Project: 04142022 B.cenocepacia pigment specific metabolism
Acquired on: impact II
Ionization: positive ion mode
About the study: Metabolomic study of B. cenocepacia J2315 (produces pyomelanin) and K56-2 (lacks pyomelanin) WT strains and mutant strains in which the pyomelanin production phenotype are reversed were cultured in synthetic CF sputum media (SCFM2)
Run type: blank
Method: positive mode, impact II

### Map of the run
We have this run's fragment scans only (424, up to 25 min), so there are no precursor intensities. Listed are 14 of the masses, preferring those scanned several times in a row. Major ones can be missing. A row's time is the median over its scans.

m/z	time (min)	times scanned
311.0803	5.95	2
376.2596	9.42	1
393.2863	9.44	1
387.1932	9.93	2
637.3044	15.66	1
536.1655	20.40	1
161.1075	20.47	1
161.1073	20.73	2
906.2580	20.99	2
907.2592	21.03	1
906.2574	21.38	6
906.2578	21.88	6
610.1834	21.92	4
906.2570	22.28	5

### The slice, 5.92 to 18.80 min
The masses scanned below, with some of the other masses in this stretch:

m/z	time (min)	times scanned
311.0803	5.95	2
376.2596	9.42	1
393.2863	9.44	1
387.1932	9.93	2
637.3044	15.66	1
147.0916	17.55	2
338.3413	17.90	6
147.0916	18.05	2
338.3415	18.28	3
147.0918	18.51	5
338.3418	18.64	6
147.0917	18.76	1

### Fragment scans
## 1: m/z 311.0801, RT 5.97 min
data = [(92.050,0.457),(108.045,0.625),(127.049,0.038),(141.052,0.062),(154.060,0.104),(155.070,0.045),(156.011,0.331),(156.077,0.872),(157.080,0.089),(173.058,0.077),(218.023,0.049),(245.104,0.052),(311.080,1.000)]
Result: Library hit: Sulfadimethoxine; C12H14N4O4S; [M+H]+; COc1cc(NS(=O)(=O)c2ccc(N)cc2)nc(OC)n1. Ambiguous: Sulfadoxine (COc1ncnc(NS(=O)(=O)c2ccc(N)cc2)c1OC) fits too.
Peak formulas, by exact mass: 92.050 = C6H6N+ | 108.045 = C6H6NO+ | 127.049 = C5H7N2O2+ | 154.060 = C6H8N3O2+ | 155.070 = C8H11O3+ | 156.011 = C6H6NO2S+ | 156.077 = C6H10N3O2+ | 218.023 = C6H8N3O4S+ (C6H7N lost) | 245.104 = C12H13N4O2+ (H2O2S lost) | 311.080 = C12H15N4O4S+ precursor

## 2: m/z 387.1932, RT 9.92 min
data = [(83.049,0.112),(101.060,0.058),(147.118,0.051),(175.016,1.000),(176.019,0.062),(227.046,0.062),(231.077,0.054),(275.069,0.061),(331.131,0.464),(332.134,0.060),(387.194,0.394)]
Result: Tentative composition C19H32O6P+.
Peak formulas, by exact mass: 83.049 = C5H7O+ | 101.060 = C5H9O2+ | 175.016 = C6H8O4P+ | 227.046 = C10H12O4P+ | 231.077 = C10H16O4P+ | 275.069 = C11H16O6P+ | 331.131 = C15H24O6P+ (C4H8 lost) | 387.194 = C19H32O6P+ precursor
Candidates for C19H31O6P [M+H]+, with the chance of each: CC(C)(C)c1ccc(OP2(=O)OCC(CO)(CO)CO2)c(C(C)(C)C)c1 (in silico), p=18% | other, p=82%

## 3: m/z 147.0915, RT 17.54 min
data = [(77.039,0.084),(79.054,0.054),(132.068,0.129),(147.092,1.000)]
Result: Ion C9H11N2+, likely [M+H]+ of C9H10N2; structure open.
Peak formulas, by exact mass: 77.039 = C6H5+ (C3H6N2 lost) | 79.054 = C6H7+ (C3H4N2 lost) | 147.092 = C9H11N2+ precursor
Candidates for C9H10N2 [M+H]+, with the chance of each: Dimethylbenzimidazole, Cc1cc2nc[nH]c2cc1C, p=13% | 2,6-dimethyl-1H-benzimidazole, Cc1ccc2nc(C)[nH]c2c1, p=9% | 2,4-dimethyl-1H-benzimidazole, Cc1nc2c(C)cccc2[nH]1, p=5% | other, p=73%

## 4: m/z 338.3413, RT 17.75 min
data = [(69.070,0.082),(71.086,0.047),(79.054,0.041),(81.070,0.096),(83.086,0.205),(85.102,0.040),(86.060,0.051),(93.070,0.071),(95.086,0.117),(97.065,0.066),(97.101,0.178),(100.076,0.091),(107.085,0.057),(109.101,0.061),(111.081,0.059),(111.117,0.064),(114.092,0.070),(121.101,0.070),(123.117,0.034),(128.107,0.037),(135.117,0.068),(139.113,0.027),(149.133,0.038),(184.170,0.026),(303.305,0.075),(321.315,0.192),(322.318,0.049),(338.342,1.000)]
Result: Ion C22H44NO+, likely [M+H]+ of C22H43NO; structure open. Class: Fatty Acyls.
Peak formulas, by exact mass: 69.070 = C5H9+ | 71.086 = C5H11+ | 79.054 = C6H7+ | 81.070 = C6H9+ | 83.086 = C6H11+ | 85.102 = C6H13+ | 86.060 = C4H8NO+ | 93.070 = C7H9+ | 95.086 = C7H11+ | 97.065 = C6H9O+ | 97.101 = C7H13+ | 100.076 = C5H10NO+ | 107.085 = C8H11+ | 109.101 = C8H13+ | 111.081 = C7H11O+ | 111.117 = C8H15+ | 114.092 = C6H12NO+ | 121.101 = C9H13+ | 123.117 = C9H15+ | 128.107 = C7H14NO+ | 135.117 = C10H15+ | 149.133 = C11H17+ | 184.170 = C11H22NO+ | 303.305 = C22H39+ (H2O + NH3 lost) | 321.315 = C22H41O+ (NH3 lost) | 338.342 = C22H44NO+ precursor

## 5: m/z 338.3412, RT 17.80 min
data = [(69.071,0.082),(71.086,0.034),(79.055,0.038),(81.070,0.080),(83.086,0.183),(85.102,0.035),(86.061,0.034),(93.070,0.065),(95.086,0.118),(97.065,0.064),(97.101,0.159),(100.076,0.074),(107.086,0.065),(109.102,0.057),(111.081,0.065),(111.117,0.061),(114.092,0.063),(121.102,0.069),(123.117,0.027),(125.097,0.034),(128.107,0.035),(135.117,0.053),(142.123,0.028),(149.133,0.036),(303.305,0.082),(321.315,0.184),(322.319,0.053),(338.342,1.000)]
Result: Ion C22H44NO+, likely [M+H]+ of C22H43NO; structure open. Class: Fatty Acyls.
Peak formulas, by exact mass: 69.071 = C5H9+ | 71.086 = C5H11+ | 79.055 = C6H7+ | 81.070 = C6H9+ | 83.086 = C6H11+ | 85.102 = C6H13+ | 86.061 = C4H8NO+ | 93.070 = C7H9+ | 95.086 = C7H11+ | 97.065 = C6H9O+ | 97.101 = C7H13+ | 100.076 = C5H10NO+ | 107.086 = C8H11+ | 109.102 = C8H13+ | 111.081 = C7H11O+ | 111.117 = C8H15+ | 114.092 = C6H12NO+ | 121.102 = C9H13+ | 123.117 = C9H15+ | 125.097 = C8H13O+ | 128.107 = C7H14NO+ | 135.117 = C10H15+ | 142.123 = C8H16NO+ | 149.133 = C11H17+ | 303.305 = C22H39+ (H2O + NH3 lost) | 321.315 = C22H41O+ (NH3 lost) | 338.342 = C22H44NO+ precursor

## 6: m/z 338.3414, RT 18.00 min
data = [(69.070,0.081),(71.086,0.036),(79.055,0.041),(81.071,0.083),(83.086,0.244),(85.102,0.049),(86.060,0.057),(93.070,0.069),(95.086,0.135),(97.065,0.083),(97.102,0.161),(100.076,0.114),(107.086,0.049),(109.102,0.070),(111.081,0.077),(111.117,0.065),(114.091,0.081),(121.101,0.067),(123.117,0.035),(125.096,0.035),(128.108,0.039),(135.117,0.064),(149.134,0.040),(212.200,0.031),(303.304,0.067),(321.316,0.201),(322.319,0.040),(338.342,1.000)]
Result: Ion C22H44NO+, likely [M+H]+ of C22H43NO; structure open. Class: Fatty Acyls.
Peak formulas, by exact mass: 69.070 = C5H9+ | 71.086 = C5H11+ | 79.055 = C6H7+ | 81.071 = C6H9+ | 83.086 = C6H11+ | 85.102 = C6H13+ | 86.060 = C4H8NO+ | 93.070 = C7H9+ | 95.086 = C7H11+ | 97.065 = C6H9O+ | 97.102 = C7H13+ | 100.076 = C5H10NO+ | 107.086 = C8H11+ | 109.102 = C8H13+ | 111.081 = C7H11O+ | 111.117 = C8H15+ | 114.091 = C6H12NO+ | 121.101 = C9H13+ | 123.117 = C9H15+ | 125.096 = C8H13O+ | 128.108 = C7H14NO+ | 135.117 = C10H15+ | 149.134 = C11H17+ | 212.200 = C13H26NO+ | 303.304 = C22H39+ (H2O + NH3 lost) | 321.316 = C22H41O+ (NH3 lost) | 338.342 = C22H44NO+ precursor

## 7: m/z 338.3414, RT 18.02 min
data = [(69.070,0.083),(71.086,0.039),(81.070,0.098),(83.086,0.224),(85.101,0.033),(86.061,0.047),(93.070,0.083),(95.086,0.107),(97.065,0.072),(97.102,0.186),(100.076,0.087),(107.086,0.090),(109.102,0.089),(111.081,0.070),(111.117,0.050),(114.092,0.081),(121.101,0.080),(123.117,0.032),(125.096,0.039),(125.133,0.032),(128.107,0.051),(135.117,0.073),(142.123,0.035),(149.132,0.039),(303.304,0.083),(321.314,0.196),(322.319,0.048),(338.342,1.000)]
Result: Ion C22H44NO+, likely [M+H]+ of C22H43NO; structure open. Class: Fatty Acyls.
Peak formulas, by exact mass: 69.070 = C5H9+ | 71.086 = C5H11+ | 81.070 = C6H9+ | 83.086 = C6H11+ | 85.101 = C6H13+ | 86.061 = C4H8NO+ | 93.070 = C7H9+ | 95.086 = C7H11+ | 97.065 = C6H9O+ | 97.102 = C7H13+ | 100.076 = C5H10NO+ | 107.086 = C8H11+ | 109.102 = C8H13+ | 111.081 = C7H11O+ | 111.117 = C8H15+ | 114.092 = C6H12NO+ | 121.101 = C9H13+ | 123.117 = C9H15+ | 125.096 = C8H13O+ | 125.133 = C9H17+ | 128.107 = C7H14NO+ | 135.117 = C10H15+ | 142.123 = C8H16NO+ | 149.132 = C11H17+ | 303.304 = C22H39+ (H2O + NH3 lost) | 321.314 = C22H41O+ (NH3 lost) | 338.342 = C22H44NO+ precursor

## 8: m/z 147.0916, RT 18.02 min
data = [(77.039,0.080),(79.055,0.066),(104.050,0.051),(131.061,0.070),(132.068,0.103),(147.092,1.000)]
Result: Ion C9H11N2+, likely [M+H]+ of C9H10N2; structure open.
Peak formulas, by exact mass: 77.039 = C6H5+ (C3H6N2 lost) | 79.055 = C6H7+ (C3H4N2 lost) | 104.050 = C7H6N+ (C2H5N lost) | 131.061 = C8H7N2+ (CH4 lost) | 147.092 = C9H11N2+ precursor
Candidates for C9H10N2 [M+H]+, with the chance of each: 2,6-dimethyl-1H-benzimidazole, Cc1ccc2nc(C)[nH]c2c1, p=7% | Dimethylbenzimidazole, Cc1cc2nc[nH]c2cc1C, p=4% | other, p=89%

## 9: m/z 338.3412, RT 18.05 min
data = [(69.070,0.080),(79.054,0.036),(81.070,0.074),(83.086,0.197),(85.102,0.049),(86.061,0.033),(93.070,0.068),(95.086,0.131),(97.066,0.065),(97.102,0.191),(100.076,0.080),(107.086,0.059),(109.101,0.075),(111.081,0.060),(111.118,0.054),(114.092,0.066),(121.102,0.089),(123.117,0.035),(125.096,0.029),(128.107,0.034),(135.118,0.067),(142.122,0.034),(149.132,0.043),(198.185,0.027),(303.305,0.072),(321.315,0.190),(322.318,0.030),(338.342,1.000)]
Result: Ion C22H44NO+, likely [M+H]+ of C22H43NO; structure open. Class: Fatty Acyls.
Peak formulas, by exact mass: 69.070 = C5H9+ | 79.054 = C6H7+ | 81.070 = C6H9+ | 83.086 = C6H11+ | 85.102 = C6H13+ | 93.070 = C7H9+ | 95.086 = C7H11+ | 97.066 = C6H9O+ | 97.102 = C7H13+ | 100.076 = C5H10NO+ | 107.086 = C8H11+ | 109.101 = C8H13+ | 111.081 = C7H11O+ | 111.118 = C8H15+ | 114.092 = C6H12NO+ | 121.102 = C9H13+ | 123.117 = C9H15+ | 125.096 = C8H13O+ | 128.107 = C7H14NO+ | 142.122 = C8H16NO+ | 149.132 = C11H17+ | 198.185 = C12H24NO+ | 303.305 = C22H39+ (H2O + NH3 lost) | 321.315 = C22H41O+ (NH3 lost) | 338.342 = C22H44NO+ precursor

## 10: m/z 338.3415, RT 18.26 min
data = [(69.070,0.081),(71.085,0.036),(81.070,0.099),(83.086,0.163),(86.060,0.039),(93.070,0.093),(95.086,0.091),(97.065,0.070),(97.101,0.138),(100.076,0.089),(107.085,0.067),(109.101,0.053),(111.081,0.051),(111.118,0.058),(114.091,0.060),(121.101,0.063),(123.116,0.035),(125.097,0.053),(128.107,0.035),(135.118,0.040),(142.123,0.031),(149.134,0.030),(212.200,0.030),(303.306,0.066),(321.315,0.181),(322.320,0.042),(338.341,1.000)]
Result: Ion C22H44NO+, likely [M+H]+ of C22H43NO; structure open.
Peak formulas, by exact mass: 69.070 = C5H9+ | 71.085 = C5H11+ | 81.070 = C6H9+ | 83.086 = C6H11+ | 86.060 = C4H8NO+ | 93.070 = C7H9+ | 95.086 = C7H11+ | 97.065 = C6H9O+ | 97.101 = C7H13+ | 100.076 = C5H10NO+ | 107.085 = C8H11+ | 109.101 = C8H13+ | 111.081 = C7H11O+ | 111.118 = C8H15+ | 114.091 = C6H12NO+ | 121.101 = C9H13+ | 123.116 = C9H15+ | 125.097 = C8H13O+ | 128.107 = C7H14NO+ | 135.118 = C10H15+ | 142.123 = C8H16NO+ | 149.134 = C11H17+ | 212.200 = C13H26NO+ | 303.306 = C22H39+ (H2O + NH3 lost) | 321.315 = C22H41O+ (NH3 lost) | 338.341 = C22H44NO+ precursor

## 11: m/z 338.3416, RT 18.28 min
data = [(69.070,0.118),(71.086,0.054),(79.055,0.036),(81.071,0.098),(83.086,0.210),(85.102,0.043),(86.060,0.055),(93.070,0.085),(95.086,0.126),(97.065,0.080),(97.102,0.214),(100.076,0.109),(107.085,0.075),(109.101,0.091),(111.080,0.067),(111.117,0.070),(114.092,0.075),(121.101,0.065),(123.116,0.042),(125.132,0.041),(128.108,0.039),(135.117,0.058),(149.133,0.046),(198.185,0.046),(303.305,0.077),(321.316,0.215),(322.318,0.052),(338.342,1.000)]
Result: Ion C22H44NO+, likely [M+H]+ of C22H43NO; structure open. Class: Fatty Acyls.
Peak formulas, by exact mass: 69.070 = C5H9+ | 71.086 = C5H11+ | 79.055 = C6H7+ | 81.071 = C6H9+ | 83.086 = C6H11+ | 85.102 = C6H13+ | 86.060 = C4H8NO+ | 93.070 = C7H9+ | 95.086 = C7H11+ | 97.065 = C6H9O+ | 97.102 = C7H13+ | 100.076 = C5H10NO+ | 107.085 = C8H11+ | 109.101 = C8H13+ | 111.080 = C7H11O+ | 111.117 = C8H15+ | 114.092 = C6H12NO+ | 121.101 = C9H13+ | 123.116 = C9H15+ | 125.132 = C9H17+ | 135.117 = C10H15+ | 149.133 = C11H17+ | 198.185 = C12H24NO+ | 303.305 = C22H39+ (H2O + NH3 lost) | 321.316 = C22H41O+ (NH3 lost) | 338.342 = C22H44NO+ precursor

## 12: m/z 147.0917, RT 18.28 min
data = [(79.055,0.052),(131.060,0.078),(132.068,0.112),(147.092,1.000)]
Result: Ion C9H11N2+, likely [M+H]+ of C9H10N2; structure open.
Peak formulas, by exact mass: 79.055 = C6H7+ (C3H4N2 lost) | 131.060 = C8H7N2+ (CH4 lost) | 147.092 = C9H11N2+ precursor

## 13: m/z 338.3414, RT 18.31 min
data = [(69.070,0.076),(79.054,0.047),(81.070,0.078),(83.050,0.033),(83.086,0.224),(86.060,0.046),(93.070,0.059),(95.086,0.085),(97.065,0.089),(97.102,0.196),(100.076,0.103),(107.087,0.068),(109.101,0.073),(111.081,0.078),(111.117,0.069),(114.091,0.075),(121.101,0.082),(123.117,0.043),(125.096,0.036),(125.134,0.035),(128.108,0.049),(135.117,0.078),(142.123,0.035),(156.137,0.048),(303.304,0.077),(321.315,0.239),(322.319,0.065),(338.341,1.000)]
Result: Ion C22H44NO+, likely [M+H]+ of C22H43NO; structure open. Class: Fatty Acyls.
Peak formulas, by exact mass: 69.070 = C5H9+ | 79.054 = C6H7+ | 81.070 = C6H9+ | 83.050 = C5H7O+ | 83.086 = C6H11+ | 86.060 = C4H8NO+ | 93.070 = C7H9+ | 95.086 = C7H11+ | 97.065 = C6H9O+ | 97.102 = C7H13+ | 100.076 = C5H10NO+ | 109.101 = C8H13+ | 111.081 = C7H11O+ | 111.117 = C8H15+ | 114.091 = C6H12NO+ | 121.101 = C9H13+ | 123.117 = C9H15+ | 125.096 = C8H13O+ | 135.117 = C10H15+ | 142.123 = C8H16NO+ | 156.137 = C9H18NO+ | 303.304 = C22H39+ (H2O + NH3 lost) | 321.315 = C22H41O+ (NH3 lost) | 338.341 = C22H44NO+ precursor

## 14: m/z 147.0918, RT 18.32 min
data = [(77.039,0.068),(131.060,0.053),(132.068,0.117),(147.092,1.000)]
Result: [M+H]+ of C9H10N2; probably Dimethylbenzimidazole, Cc1cc2nc[nH]c2cc1C or a near isomer.
Peak formulas, by exact mass: 77.039 = C6H5+ (C3H6N2 lost) | 131.060 = C8H7N2+ (CH4 lost) | 147.092 = C9H11N2+ precursor
Candidates for C9H10N2 [M+H]+, with the chance of each: Dimethylbenzimidazole, Cc1cc2nc[nH]c2cc1C, p=29% | other, p=71%

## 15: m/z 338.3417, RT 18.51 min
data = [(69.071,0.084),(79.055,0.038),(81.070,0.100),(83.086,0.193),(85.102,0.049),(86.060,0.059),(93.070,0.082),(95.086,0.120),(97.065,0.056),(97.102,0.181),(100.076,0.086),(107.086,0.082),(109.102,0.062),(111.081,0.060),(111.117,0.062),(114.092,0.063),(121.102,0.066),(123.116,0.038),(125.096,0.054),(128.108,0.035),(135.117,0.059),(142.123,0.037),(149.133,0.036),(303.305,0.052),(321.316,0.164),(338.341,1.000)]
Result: Ion C22H44NO+, likely [M+H]+ of C22H43NO; structure open. Class: Fatty Acyls.
Peak formulas, by exact mass: 69.071 = C5H9+ | 79.055 = C6H7+ | 81.070 = C6H9+ | 83.086 = C6H11+ | 85.102 = C6H13+ | 86.060 = C4H8NO+ | 93.070 = C7H9+ | 95.086 = C7H11+ | 97.065 = C6H9O+ | 97.102 = C7H13+ | 100.076 = C5H10NO+ | 107.086 = C8H11+ | 109.102 = C8H13+ | 111.081 = C7H11O+ | 111.117 = C8H15+ | 114.092 = C6H12NO+ | 121.102 = C9H13+ | 123.116 = C9H15+ | 125.096 = C8H13O+ | 128.108 = C7H14NO+ | 135.117 = C10H15+ | 142.123 = C8H16NO+ | 149.133 = C11H17+ | 303.305 = C22H39+ (H2O + NH3 lost) | 321.316 = C22H41O+ (NH3 lost) | 338.341 = C22H44NO+ precursor

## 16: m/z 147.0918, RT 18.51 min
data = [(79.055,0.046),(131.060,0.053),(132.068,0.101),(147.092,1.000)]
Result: Ion C9H11N2+, likely [M+H]+ of C9H10N2; structure open.
Peak formulas, by exact mass: 79.055 = C6H7+ (C3H4N2 lost) | 131.060 = C8H7N2+ (CH4 lost) | 147.092 = C9H11N2+ precursor

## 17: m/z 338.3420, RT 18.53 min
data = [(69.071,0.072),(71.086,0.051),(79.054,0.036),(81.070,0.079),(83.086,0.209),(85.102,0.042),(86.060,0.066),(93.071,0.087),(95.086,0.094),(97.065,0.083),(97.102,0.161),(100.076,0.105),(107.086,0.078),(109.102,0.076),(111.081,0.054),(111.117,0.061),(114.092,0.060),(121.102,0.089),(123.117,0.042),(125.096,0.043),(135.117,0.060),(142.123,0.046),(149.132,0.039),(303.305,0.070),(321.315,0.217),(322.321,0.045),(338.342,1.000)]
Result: Tentatively the lipid FA 22:1 amide (C22H43NO, [M+H]+).
Peak formulas, by exact mass: 71.086 = C5H11+ | 79.054 = C6H7+ | 81.070 = C6H9+ | 83.086 = C6H11+ | 85.102 = C6H13+ | 86.060 = C4H8NO+ | 93.071 = C7H9+ | 95.086 = C7H11+ | 97.065 = C6H9O+ | 97.102 = C7H13+ | 100.076 = C5H10NO+ | 107.086 = C8H11+ | 109.102 = C8H13+ | 111.081 = C7H11O+ | 111.117 = C8H15+ | 114.092 = C6H12NO+ | 121.102 = C9H13+ | 123.117 = C9H15+ | 125.096 = C8H13O+ | 135.117 = C10H15+ | 142.123 = C8H16NO+ | 149.132 = C11H17+ | 303.305 = C22H39+ (H2O + NH3 lost) | 321.315 = C22H41O+ (NH3 lost) | 338.342 = C22H44NO+ precursor

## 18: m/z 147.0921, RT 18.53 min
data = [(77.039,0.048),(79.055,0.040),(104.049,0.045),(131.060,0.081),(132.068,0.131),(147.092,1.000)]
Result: Ion C9H11N2+, likely [M+H]+ of C9H10N2; structure open.
Peak formulas, by exact mass: 77.039 = C6H5+ (C3H6N2 lost) | 79.055 = C6H7+ (C3H4N2 lost) | 104.049 = C7H6N+ (C2H5N lost) | 131.060 = C8H7N2+ (CH4 lost) | 147.092 = C9H11N2+ precursor
Candidates for C9H10N2 [M+H]+, with the chance of each: 2,6-dimethyl-1H-benzimidazole, Cc1ccc2nc(C)[nH]c2c1, p=7% | Dimethylbenzimidazole, Cc1cc2nc[nH]c2cc1C, p=4% | other, p=89%

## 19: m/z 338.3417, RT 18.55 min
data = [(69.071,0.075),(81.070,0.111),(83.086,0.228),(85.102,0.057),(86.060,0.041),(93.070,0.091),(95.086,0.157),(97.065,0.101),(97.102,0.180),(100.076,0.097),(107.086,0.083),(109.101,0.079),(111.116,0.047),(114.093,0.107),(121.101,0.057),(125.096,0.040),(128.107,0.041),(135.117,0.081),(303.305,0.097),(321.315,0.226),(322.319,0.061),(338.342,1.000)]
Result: Ion C22H44NO+, likely [M+H]+ of C22H43NO; structure open.
Peak formulas, by exact mass: 69.071 = C5H9+ | 81.070 = C6H9+ | 83.086 = C6H11+ | 85.102 = C6H13+ | 86.060 = C4H8NO+ | 93.070 = C7H9+ | 95.086 = C7H11+ | 97.065 = C6H9O+ | 97.102 = C7H13+ | 100.076 = C5H10NO+ | 107.086 = C8H11+ | 109.101 = C8H13+ | 111.116 = C8H15+ | 121.101 = C9H13+ | 125.096 = C8H13O+ | 128.107 = C7H14NO+ | 135.117 = C10H15+ | 303.305 = C22H39+ (H2O + NH3 lost) | 321.315 = C22H41O+ (NH3 lost) | 338.342 = C22H44NO+ precursor

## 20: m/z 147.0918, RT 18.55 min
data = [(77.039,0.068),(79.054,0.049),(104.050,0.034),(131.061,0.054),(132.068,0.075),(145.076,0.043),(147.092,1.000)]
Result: Ion C9H11N2+, likely [M+H]+ of C9H10N2; structure open.
Peak formulas, by exact mass: 77.039 = C6H5+ (C3H6N2 lost) | 79.054 = C6H7+ (C3H4N2 lost) | 104.050 = C7H6N+ (C2H5N lost) | 131.061 = C8H7N2+ (CH4 lost) | 147.092 = C9H11N2+ precursor

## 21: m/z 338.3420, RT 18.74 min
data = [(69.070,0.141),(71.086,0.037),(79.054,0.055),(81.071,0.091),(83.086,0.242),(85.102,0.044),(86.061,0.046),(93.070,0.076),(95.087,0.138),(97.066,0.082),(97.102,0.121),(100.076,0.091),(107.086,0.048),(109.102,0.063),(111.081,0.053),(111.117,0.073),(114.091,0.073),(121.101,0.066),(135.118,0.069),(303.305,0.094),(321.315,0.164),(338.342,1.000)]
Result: Ion C22H44NO+, likely [M+H]+ of C22H43NO; structure open. Class: Fatty Acyls.
Peak formulas, by exact mass: 69.070 = C5H9+ | 71.086 = C5H11+ | 79.054 = C6H7+ | 81.071 = C6H9+ | 83.086 = C6H11+ | 85.102 = C6H13+ | 86.061 = C4H8NO+ | 93.070 = C7H9+ | 95.087 = C7H11+ | 97.066 = C6H9O+ | 97.102 = C7H13+ | 100.076 = C5H10NO+ | 107.086 = C8H11+ | 109.102 = C8H13+ | 111.081 = C7H11O+ | 111.117 = C8H15+ | 114.091 = C6H12NO+ | 121.101 = C9H13+ | 303.305 = C22H39+ (H2O + NH3 lost) | 321.315 = C22H41O+ (NH3 lost) | 338.342 = C22H44NO+ precursor

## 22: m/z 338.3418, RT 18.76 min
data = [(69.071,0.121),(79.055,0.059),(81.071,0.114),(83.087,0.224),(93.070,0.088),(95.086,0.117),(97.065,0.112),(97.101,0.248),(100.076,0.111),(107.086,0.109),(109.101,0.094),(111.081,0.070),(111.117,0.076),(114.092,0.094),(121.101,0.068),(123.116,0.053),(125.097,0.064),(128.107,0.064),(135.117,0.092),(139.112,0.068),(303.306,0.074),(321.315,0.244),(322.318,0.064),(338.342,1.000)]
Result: Tentatively the lipid FA 22:1 amide (C22H43NO, [M+H]+).
Peak formulas, by exact mass: 69.071 = C5H9+ | 79.055 = C6H7+ | 81.071 = C6H9+ | 83.087 = C6H11+ | 93.070 = C7H9+ | 95.086 = C7H11+ | 97.065 = C6H9O+ | 97.101 = C7H13+ | 100.076 = C5H10NO+ | 107.086 = C8H11+ | 109.101 = C8H13+ | 111.081 = C7H11O+ | 111.117 = C8H15+ | 114.092 = C6H12NO+ | 121.101 = C9H13+ | 123.116 = C9H15+ | 125.097 = C8H13O+ | 128.107 = C7H14NO+ | 135.117 = C10H15+ | 139.112 = C9H15O+ | 303.306 = C22H39+ (H2O + NH3 lost) | 321.315 = C22H41O+ (NH3 lost) | 338.342 = C22H44NO+ precursor

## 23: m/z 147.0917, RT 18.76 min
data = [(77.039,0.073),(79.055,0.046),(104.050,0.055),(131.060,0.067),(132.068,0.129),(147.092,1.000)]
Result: Ion C9H11N2+, likely [M+H]+ of C9H10N2; structure open.
Peak formulas, by exact mass: 77.039 = C6H5+ (C3H6N2 lost) | 79.055 = C6H7+ (C3H4N2 lost) | 104.050 = C7H6N+ (C2H5N lost) | 131.060 = C8H7N2+ (CH4 lost) | 147.092 = C9H11N2+ precursor
Candidates for C9H10N2 [M+H]+, with the chance of each: 2,6-dimethyl-1H-benzimidazole, Cc1ccc2nc(C)[nH]c2c1, p=7% | Dimethylbenzimidazole, Cc1cc2nc[nH]c2cc1C, p=4% | other, p=89%

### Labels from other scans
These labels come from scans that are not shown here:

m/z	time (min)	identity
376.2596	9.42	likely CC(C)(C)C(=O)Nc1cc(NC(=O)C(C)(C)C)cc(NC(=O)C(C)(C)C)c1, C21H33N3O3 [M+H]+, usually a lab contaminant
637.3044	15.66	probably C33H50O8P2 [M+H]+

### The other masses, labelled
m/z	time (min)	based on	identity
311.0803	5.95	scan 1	putatively Sulfadimethoxine or an isomer, C12H14N4O4S [M+H]+, often an added standard
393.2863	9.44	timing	probably [M+NH4]+ of the molecule that gives 376.2596 (C21H33N3O3), usually a lab contaminant
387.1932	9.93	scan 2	tentatively C19H32O6P+
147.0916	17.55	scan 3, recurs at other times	probably C9H10N2 [M+H]+ (perhaps background, or a peak's tail)
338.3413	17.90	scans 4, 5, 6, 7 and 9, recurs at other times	probably C22H43NO [M+H]+ (perhaps background, or a peak's tail)
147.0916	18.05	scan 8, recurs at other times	probably C9H10N2 [M+H]+ (perhaps background, or a peak's tail)
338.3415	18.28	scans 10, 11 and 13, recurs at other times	probably C22H43NO [M+H]+ (perhaps background, or a peak's tail)
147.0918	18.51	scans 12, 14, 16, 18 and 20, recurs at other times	likely Dimethylbenzimidazole or an isomer, C9H10N2 [M+H]+ (perhaps background, or a peak's tail)
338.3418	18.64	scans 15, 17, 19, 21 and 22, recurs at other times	tentatively FA 22:1 amide, C22H43NO [M+H]+, usually a lab contaminant (perhaps background, or a peak's tail)
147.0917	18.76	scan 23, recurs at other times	probably C9H10N2 [M+H]+ (perhaps background, or a peak's tail)

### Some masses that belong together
- At 9.42 min, 2 masses probably come from one molecule, likely CC(C)(C)C(=O)Nc1cc(NC(=O)C(C)(C)C)cc(NC(=O)C(C)(C)C)c1 (C21H33N3O3), usually a lab contaminant: 376.2596 [M+H]+ and 393.2863 [M+NH4]+.